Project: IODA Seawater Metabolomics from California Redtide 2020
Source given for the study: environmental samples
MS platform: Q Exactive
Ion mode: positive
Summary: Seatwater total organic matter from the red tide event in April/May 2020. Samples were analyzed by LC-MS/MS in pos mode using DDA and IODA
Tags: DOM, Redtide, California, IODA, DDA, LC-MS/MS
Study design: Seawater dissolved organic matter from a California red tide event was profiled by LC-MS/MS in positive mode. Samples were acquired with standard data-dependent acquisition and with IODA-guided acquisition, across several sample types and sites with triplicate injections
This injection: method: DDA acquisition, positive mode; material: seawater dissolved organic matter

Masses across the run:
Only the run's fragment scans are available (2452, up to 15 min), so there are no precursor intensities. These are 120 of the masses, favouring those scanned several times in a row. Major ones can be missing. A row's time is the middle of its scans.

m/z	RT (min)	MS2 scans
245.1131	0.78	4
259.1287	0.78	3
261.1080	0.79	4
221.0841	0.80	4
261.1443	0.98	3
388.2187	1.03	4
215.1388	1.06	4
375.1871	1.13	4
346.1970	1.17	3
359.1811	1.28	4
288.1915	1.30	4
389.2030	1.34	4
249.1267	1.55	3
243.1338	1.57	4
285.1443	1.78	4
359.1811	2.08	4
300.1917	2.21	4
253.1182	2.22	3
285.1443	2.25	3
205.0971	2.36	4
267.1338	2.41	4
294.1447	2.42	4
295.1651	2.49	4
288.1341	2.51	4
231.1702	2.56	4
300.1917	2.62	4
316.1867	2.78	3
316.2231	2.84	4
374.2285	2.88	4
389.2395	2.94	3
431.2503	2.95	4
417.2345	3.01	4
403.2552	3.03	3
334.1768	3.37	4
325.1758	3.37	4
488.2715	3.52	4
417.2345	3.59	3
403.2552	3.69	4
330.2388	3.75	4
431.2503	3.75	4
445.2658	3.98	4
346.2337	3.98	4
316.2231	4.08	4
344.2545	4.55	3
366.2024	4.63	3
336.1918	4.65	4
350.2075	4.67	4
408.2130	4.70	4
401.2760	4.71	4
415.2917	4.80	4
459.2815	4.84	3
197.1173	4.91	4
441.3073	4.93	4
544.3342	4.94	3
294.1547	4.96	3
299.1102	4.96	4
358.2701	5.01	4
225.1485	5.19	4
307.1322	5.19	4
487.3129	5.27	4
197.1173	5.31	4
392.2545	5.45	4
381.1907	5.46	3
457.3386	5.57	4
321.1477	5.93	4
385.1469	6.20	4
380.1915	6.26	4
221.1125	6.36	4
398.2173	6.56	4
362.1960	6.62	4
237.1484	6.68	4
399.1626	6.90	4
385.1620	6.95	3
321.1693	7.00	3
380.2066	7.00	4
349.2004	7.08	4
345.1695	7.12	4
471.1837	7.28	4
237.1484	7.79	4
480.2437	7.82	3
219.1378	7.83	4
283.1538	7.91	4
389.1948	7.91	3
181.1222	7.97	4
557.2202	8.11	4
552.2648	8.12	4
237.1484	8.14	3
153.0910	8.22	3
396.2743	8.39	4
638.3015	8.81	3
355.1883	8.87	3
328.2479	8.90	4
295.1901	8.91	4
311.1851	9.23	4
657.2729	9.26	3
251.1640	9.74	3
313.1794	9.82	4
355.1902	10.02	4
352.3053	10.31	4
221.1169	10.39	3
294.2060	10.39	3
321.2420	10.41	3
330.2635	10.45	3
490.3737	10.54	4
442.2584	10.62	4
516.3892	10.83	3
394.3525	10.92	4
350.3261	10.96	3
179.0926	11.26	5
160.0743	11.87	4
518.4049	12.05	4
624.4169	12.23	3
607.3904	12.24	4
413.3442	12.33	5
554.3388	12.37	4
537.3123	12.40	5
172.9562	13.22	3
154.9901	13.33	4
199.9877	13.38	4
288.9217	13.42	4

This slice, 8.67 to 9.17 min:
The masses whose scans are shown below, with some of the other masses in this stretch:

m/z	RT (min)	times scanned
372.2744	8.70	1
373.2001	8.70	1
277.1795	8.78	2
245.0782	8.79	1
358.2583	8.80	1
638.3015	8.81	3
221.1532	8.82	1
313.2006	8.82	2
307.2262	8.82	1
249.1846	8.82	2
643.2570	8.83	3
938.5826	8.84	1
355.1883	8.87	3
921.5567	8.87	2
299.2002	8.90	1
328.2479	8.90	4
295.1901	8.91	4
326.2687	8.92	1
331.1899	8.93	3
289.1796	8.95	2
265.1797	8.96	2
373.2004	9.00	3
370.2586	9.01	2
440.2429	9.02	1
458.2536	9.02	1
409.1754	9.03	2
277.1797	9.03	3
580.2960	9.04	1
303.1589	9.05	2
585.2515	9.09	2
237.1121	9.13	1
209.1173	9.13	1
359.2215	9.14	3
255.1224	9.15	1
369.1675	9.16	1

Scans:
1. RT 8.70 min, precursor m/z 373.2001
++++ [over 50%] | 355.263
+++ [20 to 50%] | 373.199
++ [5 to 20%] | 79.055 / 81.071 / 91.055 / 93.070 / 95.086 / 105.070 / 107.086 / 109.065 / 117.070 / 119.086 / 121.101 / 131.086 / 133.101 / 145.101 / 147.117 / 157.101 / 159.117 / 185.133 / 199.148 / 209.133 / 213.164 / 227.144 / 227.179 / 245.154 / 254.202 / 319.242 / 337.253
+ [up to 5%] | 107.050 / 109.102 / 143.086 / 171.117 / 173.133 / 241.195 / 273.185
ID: Ion formula probably C22H29O5+. This scan alone may not settle the call.

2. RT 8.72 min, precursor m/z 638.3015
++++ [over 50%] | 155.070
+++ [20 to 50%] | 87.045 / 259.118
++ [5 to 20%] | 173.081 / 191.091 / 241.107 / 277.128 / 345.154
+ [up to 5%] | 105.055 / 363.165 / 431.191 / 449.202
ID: Likely CC(O)CC(=O)OC(C)CC(=O)OC(C)CC(=O)OC(C)CC(=O)OC(C)CC(=O)OC(C)CC(=O)OC(C)CC(=O)O (C28H44O15, [M+NH4]+). Likely class: Carboxylic acids and derivatives.
Chance of each structure for C28H44O15 [M+NH4]+: CC(O)CC(=O)OC(C)CC(=O)OC(C)CC(=O)OC(C)CC(=O)OC(C)CC(=O)OC(C)CC(=O)OC(C)CC(=O)O 0.75; other 0.25
Peak formulas, by exact mass: 431.191 C20H31O10+; 363.165 C16H27O9+; 345.154 C16H25O8+; 277.128 C12H21O7+; 259.118 C12H19O6+; 241.107 C12H17O5+; 191.091 C8H15O5+; 173.081 C8H13O4+; 155.070 C8H11O3+; 105.055 C4H9O3+; 87.045 C4H7O2+

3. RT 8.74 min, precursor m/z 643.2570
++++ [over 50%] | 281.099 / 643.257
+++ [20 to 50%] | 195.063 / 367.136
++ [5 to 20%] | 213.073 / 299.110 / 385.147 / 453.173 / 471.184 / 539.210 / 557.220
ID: Appears at about the same time as scan 2, and together they fit one molecule, C28H44O15, as [M+NH4]+ there and [M+Na]+ here. Likely CC(O)CC(=O)OC(C)CC(=O)OC(C)CC(=O)OC(C)CC(=O)OC(C)CC(=O)OC(C)CC(=O)OC(C)CC(=O)O (C28H44O15, [M+Na]+). Likely class: Carboxylic acids and derivatives.
Chance of each structure for C28H44O15 [M+Na]+: CC(O)CC(=O)OC(C)CC(=O)OC(C)CC(=O)OC(C)CC(=O)OC(C)CC(=O)OC(C)CC(=O)OC(C)CC(=O)O 0.80; other 0.20
Peak formulas, by exact mass: 643.257 C28H44NaO15+ precursor; 557.220 C24H38NaO13+; 539.210 C24H36NaO12+; 471.184 C20H32NaO11+; 453.173 C20H30NaO10+; 385.147 C16H26NaO9+; 367.136 C16H24NaO8+; 299.110 C12H20NaO7+; 281.099 C12H18NaO6+; 213.073 C8H14NaO5+; 195.063 C8H12NaO4+

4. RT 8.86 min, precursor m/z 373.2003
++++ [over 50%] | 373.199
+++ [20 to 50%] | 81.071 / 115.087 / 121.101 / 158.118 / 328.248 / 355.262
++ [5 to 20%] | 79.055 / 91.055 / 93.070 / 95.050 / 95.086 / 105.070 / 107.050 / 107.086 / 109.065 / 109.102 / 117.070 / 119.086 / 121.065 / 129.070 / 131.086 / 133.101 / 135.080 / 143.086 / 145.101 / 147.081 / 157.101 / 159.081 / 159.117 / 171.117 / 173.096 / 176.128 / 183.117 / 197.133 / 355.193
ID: The ion is C22H29O5+. This scan alone may not settle the call.
Peak formulas, by exact mass: 373.199 C22H29O5+ precursor; 197.133 C15H17+; 183.117 C14H15+; 173.096 C12H13O+; 171.117 C13H15+; 159.117 C12H15+; 159.081 C11H11O+; 157.101 C12H13+; 147.081 C10H11O+; 145.101 C11H13+; 143.086 C11H11+; 135.080 C9H11O+; 133.101 C10H13+; 131.086 C10H11+; 129.070 C10H9+; 121.101 C9H13+; 121.065 C8H9O+; 119.086 C9H11+; 117.070 C9H9+; 109.102 C8H13+; 109.065 C7H9O+; 107.086 C8H11+; 107.050 C7H7O+; 105.070 C8H9+; 95.086 C7H11+; 95.050 C6H7O+; 93.070 C7H9+; 91.055 C7H7+; 81.071 C6H9+; 79.055 C6H7+

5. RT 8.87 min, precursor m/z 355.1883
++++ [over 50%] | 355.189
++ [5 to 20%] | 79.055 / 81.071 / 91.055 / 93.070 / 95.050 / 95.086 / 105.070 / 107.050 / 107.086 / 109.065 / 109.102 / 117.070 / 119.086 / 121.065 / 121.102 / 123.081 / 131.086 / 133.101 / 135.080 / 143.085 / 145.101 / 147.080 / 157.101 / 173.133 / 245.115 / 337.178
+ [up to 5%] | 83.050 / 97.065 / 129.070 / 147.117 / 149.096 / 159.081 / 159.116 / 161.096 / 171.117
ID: Likely formula C20H28O4 ([M+Na]+, ion C20H28NaO4+). This ion alone may not settle the call.
Peak formulas, by exact mass: 355.189 C20H28NaO4+ precursor; 337.178 C20H26NaO3+; 245.115 C13H18NaO3+; 173.133 C13H17+; 171.117 C13H15+; 161.096 C11H13O+; 159.116 C12H15+; 159.081 C11H11O+; 157.101 C12H13+; 149.096 C10H13O+; 147.117 C11H15+; 147.080 C10H11O+; 145.101 C11H13+; 143.085 C11H11+; 135.080 C9H11O+; 133.101 C10H13+; 131.086 C10H11+; 129.070 C10H9+; 123.081 C8H11O+; 121.102 C9H13+; 121.065 C8H9O+; 119.086 C9H11+; 117.070 C9H9+; 109.102 C8H13+; 109.065 C7H9O+; 107.086 C8H11+; 107.050 C7H7O+; 105.070 C8H9+; 97.065 C6H9O+; 95.086 C7H11+; 95.050 C6H7O+; 93.070 C7H9+; 91.055 C7H7+; 83.050 C5H7O+; 81.071 C6H9+; 79.055 C6H7+

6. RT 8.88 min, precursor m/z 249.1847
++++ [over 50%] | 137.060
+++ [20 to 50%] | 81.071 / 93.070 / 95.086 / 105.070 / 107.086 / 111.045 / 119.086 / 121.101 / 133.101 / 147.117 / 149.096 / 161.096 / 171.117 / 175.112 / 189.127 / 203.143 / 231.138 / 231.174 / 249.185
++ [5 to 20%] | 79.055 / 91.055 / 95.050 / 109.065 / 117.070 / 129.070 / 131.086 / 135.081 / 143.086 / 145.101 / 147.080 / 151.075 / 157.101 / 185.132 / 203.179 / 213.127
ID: Likely formula C16H24O2 ([M+H]+, ion C16H25O2+).
Peak formulas, by exact mass: 249.185 C16H25O2+ precursor; 231.174 C16H23O+; 203.179 C15H23+; 203.143 C14H19O+; 189.127 C13H17O+; 185.132 C14H17+; 175.112 C12H15O+; 171.117 C13H15+; 161.096 C11H13O+; 151.075 C9H11O2+; 149.096 C10H13O+; 147.117 C11H15+; 147.080 C10H11O+; 145.101 C11H13+; 137.060 C8H9O2+; 135.081 C9H11O+; 133.101 C10H13+; 131.086 C10H11+; 129.070 C10H9+; 121.101 C9H13+; 119.086 C9H11+; 117.070 C9H9+; 111.045 C6H7O2+; 109.065 C7H9O+; 107.086 C8H11+; 105.070 C8H9+; 95.086 C7H11+; 95.050 C6H7O+; 93.070 C7H9+; 91.055 C7H7+; 81.071 C6H9+; 79.055 C6H7+

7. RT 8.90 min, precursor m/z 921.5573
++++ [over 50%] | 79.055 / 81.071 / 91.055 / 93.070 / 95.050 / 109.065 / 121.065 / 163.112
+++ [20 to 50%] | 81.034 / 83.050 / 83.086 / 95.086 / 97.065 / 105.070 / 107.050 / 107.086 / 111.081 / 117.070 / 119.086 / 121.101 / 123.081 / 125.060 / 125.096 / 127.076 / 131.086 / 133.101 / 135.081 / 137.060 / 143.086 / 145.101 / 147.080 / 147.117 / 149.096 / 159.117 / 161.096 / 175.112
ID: Ion formula probably C50H81O15+.
Peak formulas, by exact mass: 175.112 C12H15O+; 163.112 C11H15O+; 161.096 C11H13O+; 159.117 C12H15+; 149.096 C10H13O+; 147.117 C11H15+; 147.080 C10H11O+; 145.101 C11H13+; 143.086 C11H11+; 137.060 C8H9O2+; 135.081 C9H11O+; 133.101 C10H13+; 131.086 C10H11+; 127.076 C7H11O2+; 125.096 C8H13O+; 125.060 C7H9O2+; 123.081 C8H11O+; 121.101 C9H13+; 121.065 C8H9O+; 119.086 C9H11+; 117.070 C9H9+; 111.081 C7H11O+; 109.065 C7H9O+; 107.086 C8H11+; 107.050 C7H7O+; 105.070 C8H9+; 97.065 C6H9O+; 95.086 C7H11+; 95.050 C6H7O+; 93.070 C7H9+; 91.055 C7H7+; 83.086 C6H11+; 83.050 C5H7O+; 81.071 C6H9+; 81.034 C5H5O+; 79.055 C6H7+

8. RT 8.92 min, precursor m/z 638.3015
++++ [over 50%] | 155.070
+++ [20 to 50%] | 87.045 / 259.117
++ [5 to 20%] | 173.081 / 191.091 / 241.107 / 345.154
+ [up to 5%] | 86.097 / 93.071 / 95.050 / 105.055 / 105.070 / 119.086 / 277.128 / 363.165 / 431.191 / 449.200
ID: Likely CC(O)CC(=O)OC(C)CC(=O)OC(C)CC(=O)OC(C)CC(=O)OC(C)CC(=O)OC(C)CC(=O)OC(C)CC(=O)O (C28H44O15, [M+NH4]+). Likely class: Carboxylic acids and derivatives.
Chance of each structure for C28H44O15 [M+NH4]+: CC(O)CC(=O)OC(C)CC(=O)OC(C)CC(=O)OC(C)CC(=O)OC(C)CC(=O)OC(C)CC(=O)OC(C)CC(=O)O 0.74; other 0.26
Peak formulas, by exact mass: 431.191 C20H31O10+; 363.165 C16H27O9+; 345.154 C16H25O8+; 259.117 C12H19O6+; 241.107 C12H17O5+; 191.091 C8H15O5+; 173.081 C8H13O4+; 155.070 C8H11O3+; 105.055 C4H9O3+; 87.045 C4H7O2+

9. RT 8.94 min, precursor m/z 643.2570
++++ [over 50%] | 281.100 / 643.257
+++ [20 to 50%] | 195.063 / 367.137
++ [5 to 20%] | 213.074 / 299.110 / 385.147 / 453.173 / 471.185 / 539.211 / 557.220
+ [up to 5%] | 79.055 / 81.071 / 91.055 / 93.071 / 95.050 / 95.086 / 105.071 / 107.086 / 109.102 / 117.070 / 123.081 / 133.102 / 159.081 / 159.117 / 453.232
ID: This mass peaks at the same time as that of scan 2, and the two masses fit one molecule, C28H44O15, as [M+NH4]+ there and [M+Na]+ here. [M+Na]+ of C28H44O15; best candidate, uncertain: CC(O)CC(=O)OC(C)CC(=O)OC(C)CC(=O)OC(C)CC(=O)OC(C)CC(=O)OC(C)CC(=O)OC(C)CC(=O)O. Likely class: Carboxylic acids and derivatives.
Chance of each structure for C28H44O15 [M+Na]+: CC(O)CC(=O)OC(C)CC(=O)OC(C)CC(=O)OC(C)CC(=O)OC(C)CC(=O)OC(C)CC(=O)OC(C)CC(=O)O 0.53; other 0.47
Peak formulas, by exact mass: 643.257 C28H44NaO15+ precursor; 557.220 C24H38NaO13+; 471.185 C20H32NaO11+; 453.173 C20H30NaO10+; 385.147 C16H26NaO9+; 367.137 C16H24NaO8+; 299.110 C12H20NaO7+; 281.100 C12H18NaO6+; 213.074 C8H14NaO5+; 195.063 C8H12NaO4+

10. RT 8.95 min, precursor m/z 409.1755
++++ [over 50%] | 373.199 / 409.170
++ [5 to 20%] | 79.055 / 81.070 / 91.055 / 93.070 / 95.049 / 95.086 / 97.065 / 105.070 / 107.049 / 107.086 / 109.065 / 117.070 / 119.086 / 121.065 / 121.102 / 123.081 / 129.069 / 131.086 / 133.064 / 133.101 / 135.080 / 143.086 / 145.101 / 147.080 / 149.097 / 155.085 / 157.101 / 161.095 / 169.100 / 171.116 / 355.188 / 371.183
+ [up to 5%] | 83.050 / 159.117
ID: Neutral losses: HCl to 373.199. Low-mass fragments fit 157.101 C12H13+, 155.085 C12H11+, 149.097 C10H13O+, 145.101 C11H13+, 143.086 C11H11+, 133.101 C10H13+, 131.086 C10H11+, 123.081 C8H11O+, 121.102 C9H13+, 121.065 C8H9O+, 119.086 C9H11+, 117.070 C9H9+, 109.065 C7H9O+, 107.086 C8H11+, 107.049 C7H7O+, 105.070 C8H9+, 97.065 C6H9O+, 95.086 C7H11+, 95.049 C6H7O+, 93.070 C7H9+, 91.055 C7H7+, 81.070 C6H9+, 79.055 C6H7+.

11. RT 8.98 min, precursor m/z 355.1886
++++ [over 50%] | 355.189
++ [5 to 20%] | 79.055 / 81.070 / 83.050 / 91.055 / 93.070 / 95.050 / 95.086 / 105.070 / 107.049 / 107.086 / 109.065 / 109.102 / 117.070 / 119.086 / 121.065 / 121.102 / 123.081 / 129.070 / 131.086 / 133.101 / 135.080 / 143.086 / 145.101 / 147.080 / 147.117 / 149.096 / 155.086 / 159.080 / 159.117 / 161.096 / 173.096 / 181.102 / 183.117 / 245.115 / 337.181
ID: Ion formula probably C20H28NaO4+. This ion alone may not settle the call.
Peak formulas, by exact mass: 355.189 C20H28NaO4+ precursor; 245.115 C13H18NaO3+; 183.117 C14H15+; 181.102 C14H13+; 173.096 C12H13O+; 161.096 C11H13O+; 159.117 C12H15+; 159.080 C11H11O+; 155.086 C12H11+; 149.096 C10H13O+; 147.117 C11H15+; 147.080 C10H11O+; 145.101 C11H13+; 143.086 C11H11+; 135.080 C9H11O+; 133.101 C10H13+; 131.086 C10H11+; 129.070 C10H9+; 123.081 C8H11O+; 121.102 C9H13+; 121.065 C8H9O+; 119.086 C9H11+; 117.070 C9H9+; 109.102 C8H13+; 109.065 C7H9O+; 107.086 C8H11+; 107.049 C7H7O+; 105.070 C8H9+; 95.086 C7H11+; 95.050 C6H7O+; 93.070 C7H9+; 91.055 C7H7+; 83.050 C5H7O+; 81.070 C6H9+; 79.055 C6H7+

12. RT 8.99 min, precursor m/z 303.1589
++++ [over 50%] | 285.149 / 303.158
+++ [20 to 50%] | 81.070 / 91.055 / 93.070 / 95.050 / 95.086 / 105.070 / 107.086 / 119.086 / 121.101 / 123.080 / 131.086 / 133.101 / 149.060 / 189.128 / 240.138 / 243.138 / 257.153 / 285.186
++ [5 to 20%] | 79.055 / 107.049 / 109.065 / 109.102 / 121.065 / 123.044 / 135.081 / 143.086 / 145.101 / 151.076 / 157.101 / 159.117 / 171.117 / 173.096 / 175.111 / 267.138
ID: The ion is C18H23O4+.
Peak formulas, by exact mass: 303.158 C18H23O4+ precursor; 285.149 C18H21O3+; 267.138 C18H19O2+; 257.153 C17H21O2+; 243.138 C16H19O2+; 189.128 C13H17O+; 175.111 C12H15O+; 173.096 C12H13O+; 171.117 C13H15+; 159.117 C12H15+; 157.101 C12H13+; 151.076 C9H11O2+; 149.060 C9H9O2+; 145.101 C11H13+; 143.086 C11H11+; 135.081 C9H11O+; 133.101 C10H13+; 131.086 C10H11+; 123.080 C8H11O+; 123.044 C7H7O2+; 121.101 C9H13+; 121.065 C8H9O+; 119.086 C9H11+; 109.102 C8H13+; 109.065 C7H9O+; 107.086 C8H11+; 107.049 C7H7O+; 105.070 C8H9+; 95.086 C7H11+; 95.050 C6H7O+; 93.070 C7H9+; 91.055 C7H7+; 81.070 C6H9+; 79.055 C6H7+

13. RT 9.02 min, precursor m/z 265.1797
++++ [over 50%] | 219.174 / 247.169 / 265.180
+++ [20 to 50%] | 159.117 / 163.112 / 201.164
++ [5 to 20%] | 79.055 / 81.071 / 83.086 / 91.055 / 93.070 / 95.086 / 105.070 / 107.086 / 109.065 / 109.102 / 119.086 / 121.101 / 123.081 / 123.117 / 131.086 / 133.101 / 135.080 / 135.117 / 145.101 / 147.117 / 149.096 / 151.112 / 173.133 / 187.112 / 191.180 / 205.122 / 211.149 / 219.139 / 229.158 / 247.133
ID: The ion is C16H25O3+.
Peak formulas, by exact mass: 265.180 C16H25O3+ precursor; 247.169 C16H23O2+; 229.158 C16H21O+; 219.174 C15H23O+; 219.139 C14H19O2+; 211.149 C16H19+; 205.122 C13H17O2+; 201.164 C15H21+; 191.180 C14H23+; 187.112 C13H15O+; 173.133 C13H17+; 163.112 C11H15O+; 159.117 C12H15+; 151.112 C10H15O+; 149.096 C10H13O+; 147.117 C11H15+; 145.101 C11H13+; 135.117 C10H15+; 135.080 C9H11O+; 133.101 C10H13+; 131.086 C10H11+; 123.117 C9H15+; 123.081 C8H11O+; 121.101 C9H13+; 119.086 C9H11+; 109.102 C8H13+; 109.065 C7H9O+; 107.086 C8H11+; 105.070 C8H9+; 95.086 C7H11+; 93.070 C7H9+; 91.055 C7H7+; 83.086 C6H11+; 81.071 C6H9+; 79.055 C6H7+

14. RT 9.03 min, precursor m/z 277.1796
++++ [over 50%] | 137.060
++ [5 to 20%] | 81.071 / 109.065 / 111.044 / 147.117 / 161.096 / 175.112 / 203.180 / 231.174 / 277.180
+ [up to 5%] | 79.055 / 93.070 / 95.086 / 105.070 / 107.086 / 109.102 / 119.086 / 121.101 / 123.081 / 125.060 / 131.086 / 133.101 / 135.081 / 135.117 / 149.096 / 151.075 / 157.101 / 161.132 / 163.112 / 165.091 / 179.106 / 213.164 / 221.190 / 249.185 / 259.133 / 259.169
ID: The ion is C17H25O3+.
Peak formulas, by exact mass: 277.180 C17H25O3+ precursor; 249.185 C16H25O2+; 231.174 C16H23O+; 203.180 C15H23+; 175.112 C12H15O+; 161.096 C11H13O+; 149.096 C10H13O+; 147.117 C11H15+; 137.060 C8H9O2+; 135.117 C10H15+; 133.101 C10H13+; 121.101 C9H13+; 111.044 C6H7O2+; 109.065 C7H9O+; 107.086 C8H11+; 95.086 C7H11+; 81.071 C6H9+

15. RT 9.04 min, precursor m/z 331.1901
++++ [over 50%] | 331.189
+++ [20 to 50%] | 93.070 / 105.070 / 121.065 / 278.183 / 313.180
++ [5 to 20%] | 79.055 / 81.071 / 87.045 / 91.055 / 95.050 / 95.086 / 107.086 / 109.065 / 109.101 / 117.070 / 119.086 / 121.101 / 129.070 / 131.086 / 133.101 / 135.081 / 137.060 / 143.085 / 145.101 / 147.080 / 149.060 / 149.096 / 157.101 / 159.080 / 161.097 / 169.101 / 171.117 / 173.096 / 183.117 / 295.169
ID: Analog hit: 5-[2-(furan-3-yl)ethyl]-8a-(hydroxymethyl)-5,6-dimethyl-3,4,4a,6,7,8-hexahydronaphthalene-1-carboxylic acid | CC1CCC2(CO)C(C(=O)O)=CCCC2C1(C)CCc1ccoc1 | [M+H]+ | delta -2.0157 | -H2. So [M+H]+ of C20H26O4. Treat the relationship as a lead only.
Peak formulas, by exact mass: 331.189 C20H27O4+ precursor; 313.180 C20H25O3+; 295.169 C20H23O2+; 183.117 C14H15+; 173.096 C12H13O+; 171.117 C13H15+; 169.101 C13H13+; 161.097 C11H13O+; 159.080 C11H11O+; 157.101 C12H13+; 149.096 C10H13O+; 149.060 C9H9O2+; 147.080 C10H11O+; 145.101 C11H13+; 143.085 C11H11+; 137.060 C8H9O2+; 135.081 C9H11O+; 133.101 C10H13+; 131.086 C10H11+; 129.070 C10H9+; 121.101 C9H13+; 121.065 C8H9O+; 119.086 C9H11+; 117.070 C9H9+; 109.101 C8H13+; 107.086 C8H11+; 105.070 C8H9+; 95.086 C7H11+; 95.050 C6H7O+; 93.070 C7H9+; 91.055 C7H7+; 81.071 C6H9+; 79.055 C6H7+

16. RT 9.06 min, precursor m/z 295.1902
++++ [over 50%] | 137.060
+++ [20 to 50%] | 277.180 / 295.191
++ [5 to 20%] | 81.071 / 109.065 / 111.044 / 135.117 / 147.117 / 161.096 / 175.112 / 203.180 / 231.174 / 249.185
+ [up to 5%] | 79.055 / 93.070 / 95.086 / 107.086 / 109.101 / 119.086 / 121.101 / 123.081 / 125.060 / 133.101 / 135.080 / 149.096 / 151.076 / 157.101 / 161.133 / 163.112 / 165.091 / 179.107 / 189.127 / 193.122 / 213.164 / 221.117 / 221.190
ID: The ion is C17H27O4+.
Peak formulas, by exact mass: 295.191 C17H27O4+ precursor; 277.180 C17H25O3+; 249.185 C16H25O2+; 231.174 C16H23O+; 221.117 C13H17O3+; 213.164 C16H21+; 203.180 C15H23+; 179.107 C11H15O2+; 175.112 C12H15O+; 161.096 C11H13O+; 149.096 C10H13O+; 147.117 C11H15+; 137.060 C8H9O2+; 135.117 C10H15+; 133.101 C10H13+; 121.101 C9H13+; 111.044 C6H7O2+; 109.065 C7H9O+; 107.086 C8H11+; 95.086 C7H11+; 81.071 C6H9+

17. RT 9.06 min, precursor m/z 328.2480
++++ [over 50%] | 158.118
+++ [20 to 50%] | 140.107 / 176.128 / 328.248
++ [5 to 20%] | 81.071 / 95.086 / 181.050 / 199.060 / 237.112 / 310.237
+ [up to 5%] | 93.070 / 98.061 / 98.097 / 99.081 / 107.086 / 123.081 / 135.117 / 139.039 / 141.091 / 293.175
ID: Level 3: C18H33NO4 | [M+H]+ | CC(C)CC1NC(=O)CCCCCCCC(C)OC(=O)CC1O or isomer.
Peak formulas, by exact mass: 328.248 C18H34NO4+ precursor; 310.237 C18H32NO3+; 176.128 C8H18NO3+; 158.118 C8H16NO2+; 140.107 C8H14NO+; 135.117 C10H15+; 123.081 C8H11O+; 107.086 C8H11+

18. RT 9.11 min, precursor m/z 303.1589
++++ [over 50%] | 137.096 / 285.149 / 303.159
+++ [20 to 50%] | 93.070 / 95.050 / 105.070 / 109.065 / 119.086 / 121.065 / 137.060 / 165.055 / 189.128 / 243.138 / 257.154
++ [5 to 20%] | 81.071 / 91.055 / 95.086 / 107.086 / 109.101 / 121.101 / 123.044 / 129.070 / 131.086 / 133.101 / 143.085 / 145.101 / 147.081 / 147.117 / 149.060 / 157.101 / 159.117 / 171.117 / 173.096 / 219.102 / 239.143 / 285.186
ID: The ion is C18H23O4+.
Peak formulas, by exact mass: 303.159 C18H23O4+ precursor; 285.149 C18H21O3+; 257.154 C17H21O2+; 243.138 C16H19O2+; 239.143 C17H19O+; 219.102 C13H15O3+; 189.128 C13H17O+; 173.096 C12H13O+; 171.117 C13H15+; 165.055 C9H9O3+; 159.117 C12H15+; 157.101 C12H13+; 149.060 C9H9O2+; 147.117 C11H15+; 147.081 C10H11O+; 145.101 C11H13+; 143.085 C11H11+; 137.096 C9H13O+; 137.060 C8H9O2+; 133.101 C10H13+; 131.086 C10H11+; 129.070 C10H9+; 123.044 C7H7O2+; 121.101 C9H13+; 121.065 C8H9O+; 119.086 C9H11+; 109.101 C8H13+; 109.065 C7H9O+; 107.086 C8H11+; 105.070 C8H9+; 95.086 C7H11+; 95.050 C6H7O+; 93.070 C7H9+; 91.055 C7H7+; 81.071 C6H9+

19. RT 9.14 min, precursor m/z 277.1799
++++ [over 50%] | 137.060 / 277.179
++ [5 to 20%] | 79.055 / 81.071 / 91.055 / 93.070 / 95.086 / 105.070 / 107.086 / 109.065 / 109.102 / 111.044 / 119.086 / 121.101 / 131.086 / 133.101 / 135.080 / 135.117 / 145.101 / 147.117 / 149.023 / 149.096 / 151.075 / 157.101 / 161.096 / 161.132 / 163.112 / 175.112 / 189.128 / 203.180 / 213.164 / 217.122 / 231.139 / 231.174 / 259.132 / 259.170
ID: The ion is C17H25O3+.
Peak formulas, by exact mass: 277.179 C17H25O3+ precursor; 259.170 C17H23O2+; 231.174 C16H23O+; 231.139 C15H19O2+; 217.122 C14H17O2+; 213.164 C16H21+; 203.180 C15H23+; 189.128 C13H17O+; 175.112 C12H15O+; 163.112 C11H15O+; 161.132 C12H17+; 161.096 C11H13O+; 157.101 C12H13+; 151.075 C9H11O2+; 149.096 C10H13O+; 149.023 C8H5O3+; 147.117 C11H15+; 145.101 C11H13+; 137.060 C8H9O2+; 135.117 C10H15+; 135.080 C9H11O+; 133.101 C10H13+; 131.086 C10H11+; 121.101 C9H13+; 119.086 C9H11+; 111.044 C6H7O2+; 109.102 C8H13+; 109.065 C7H9O+; 107.086 C8H11+; 105.070 C8H9+; 95.086 C7H11+; 93.070 C7H9+; 91.055 C7H7+; 81.071 C6H9+; 79.055 C6H7+

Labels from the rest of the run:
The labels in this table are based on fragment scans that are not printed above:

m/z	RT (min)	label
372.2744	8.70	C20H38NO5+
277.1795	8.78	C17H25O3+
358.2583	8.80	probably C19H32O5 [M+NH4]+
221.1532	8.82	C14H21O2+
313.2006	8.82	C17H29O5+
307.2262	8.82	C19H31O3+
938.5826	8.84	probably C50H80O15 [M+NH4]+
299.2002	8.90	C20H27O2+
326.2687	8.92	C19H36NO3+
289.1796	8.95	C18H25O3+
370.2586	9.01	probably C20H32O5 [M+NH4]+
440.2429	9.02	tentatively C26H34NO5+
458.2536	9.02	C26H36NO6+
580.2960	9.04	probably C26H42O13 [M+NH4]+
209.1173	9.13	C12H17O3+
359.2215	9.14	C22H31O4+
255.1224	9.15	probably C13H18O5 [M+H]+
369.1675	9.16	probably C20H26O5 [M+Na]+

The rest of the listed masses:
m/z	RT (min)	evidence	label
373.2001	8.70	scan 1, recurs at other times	tentatively C22H29O5+ (perhaps background, or a peak's tail)
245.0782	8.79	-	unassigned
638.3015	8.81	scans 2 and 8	likely CC(O)CC(=O)OC(C)CC(=O)OC(C)CC(=O)OC(C)CC(=O)OC(C)CC(=O)OC(C)CC(=O)OC(C)CC(=O)O, C28H44O15 [M+NH4]+, usually a lab contaminant
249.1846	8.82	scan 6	probably C16H24O2 [M+H]+
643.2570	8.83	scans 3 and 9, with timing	probably [M+Na]+ of the molecule that gives 638.3015 (C28H44O15), usually a lab contaminant
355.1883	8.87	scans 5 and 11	probably C20H28O4 [M+Na]+
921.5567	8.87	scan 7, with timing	probably [M+H]+ of the molecule that gives 938.5826 (C50H80O15)
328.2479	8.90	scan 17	tentatively CC(C)CC1NC(=O)CCCCCCCC(C)OC(=O)CC1O or an isomer, C18H33NO4 [M+H]+
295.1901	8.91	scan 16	C17H27O4+
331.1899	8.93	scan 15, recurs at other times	probably C20H26O4 [M+H]+ (perhaps background, or a peak's tail)
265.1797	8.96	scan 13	C16H25O3+
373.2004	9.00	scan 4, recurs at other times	probably C22H29O5+ (perhaps background, or a peak's tail)
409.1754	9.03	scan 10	unassigned
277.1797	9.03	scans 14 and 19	C17H25O3+
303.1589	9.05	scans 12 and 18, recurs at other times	C18H23O4+ (perhaps background, or a peak's tail)
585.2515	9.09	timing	probably [M+Na]+ of the molecule that gives 580.2960 (C26H42O13)
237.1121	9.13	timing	probably [M+H-H2O]+ of the molecule that gives 255.1224 (C13H18O5)

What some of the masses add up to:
- At 8.81 min, 2 masses probably come from one molecule, likely CC(O)CC(=O)OC(C)CC(=O)OC(C)CC(=O)OC(C)CC(=O)OC(C)CC(=O)OC(C)CC(=O)OC(C)CC(=O)O (C28H44O15), usually a lab contaminant: 638.3015 [M+NH4]+ and 643.2570 [M+Na]+.
- At 8.84 min, 2 masses probably come from one molecule, C50H80O15: 938.5826 [M+NH4]+ and 921.5567 [M+H]+.
- At 9.04 min, 2 masses probably come from one molecule, C26H42O13: 580.2960 [M+NH4]+ and 585.2515 [M+Na]+.
- At 9.15 min, 2 masses probably come from one molecule, C13H18O5: 255.1224 [M+H]+ and 237.1121 [M+H-H2O]+.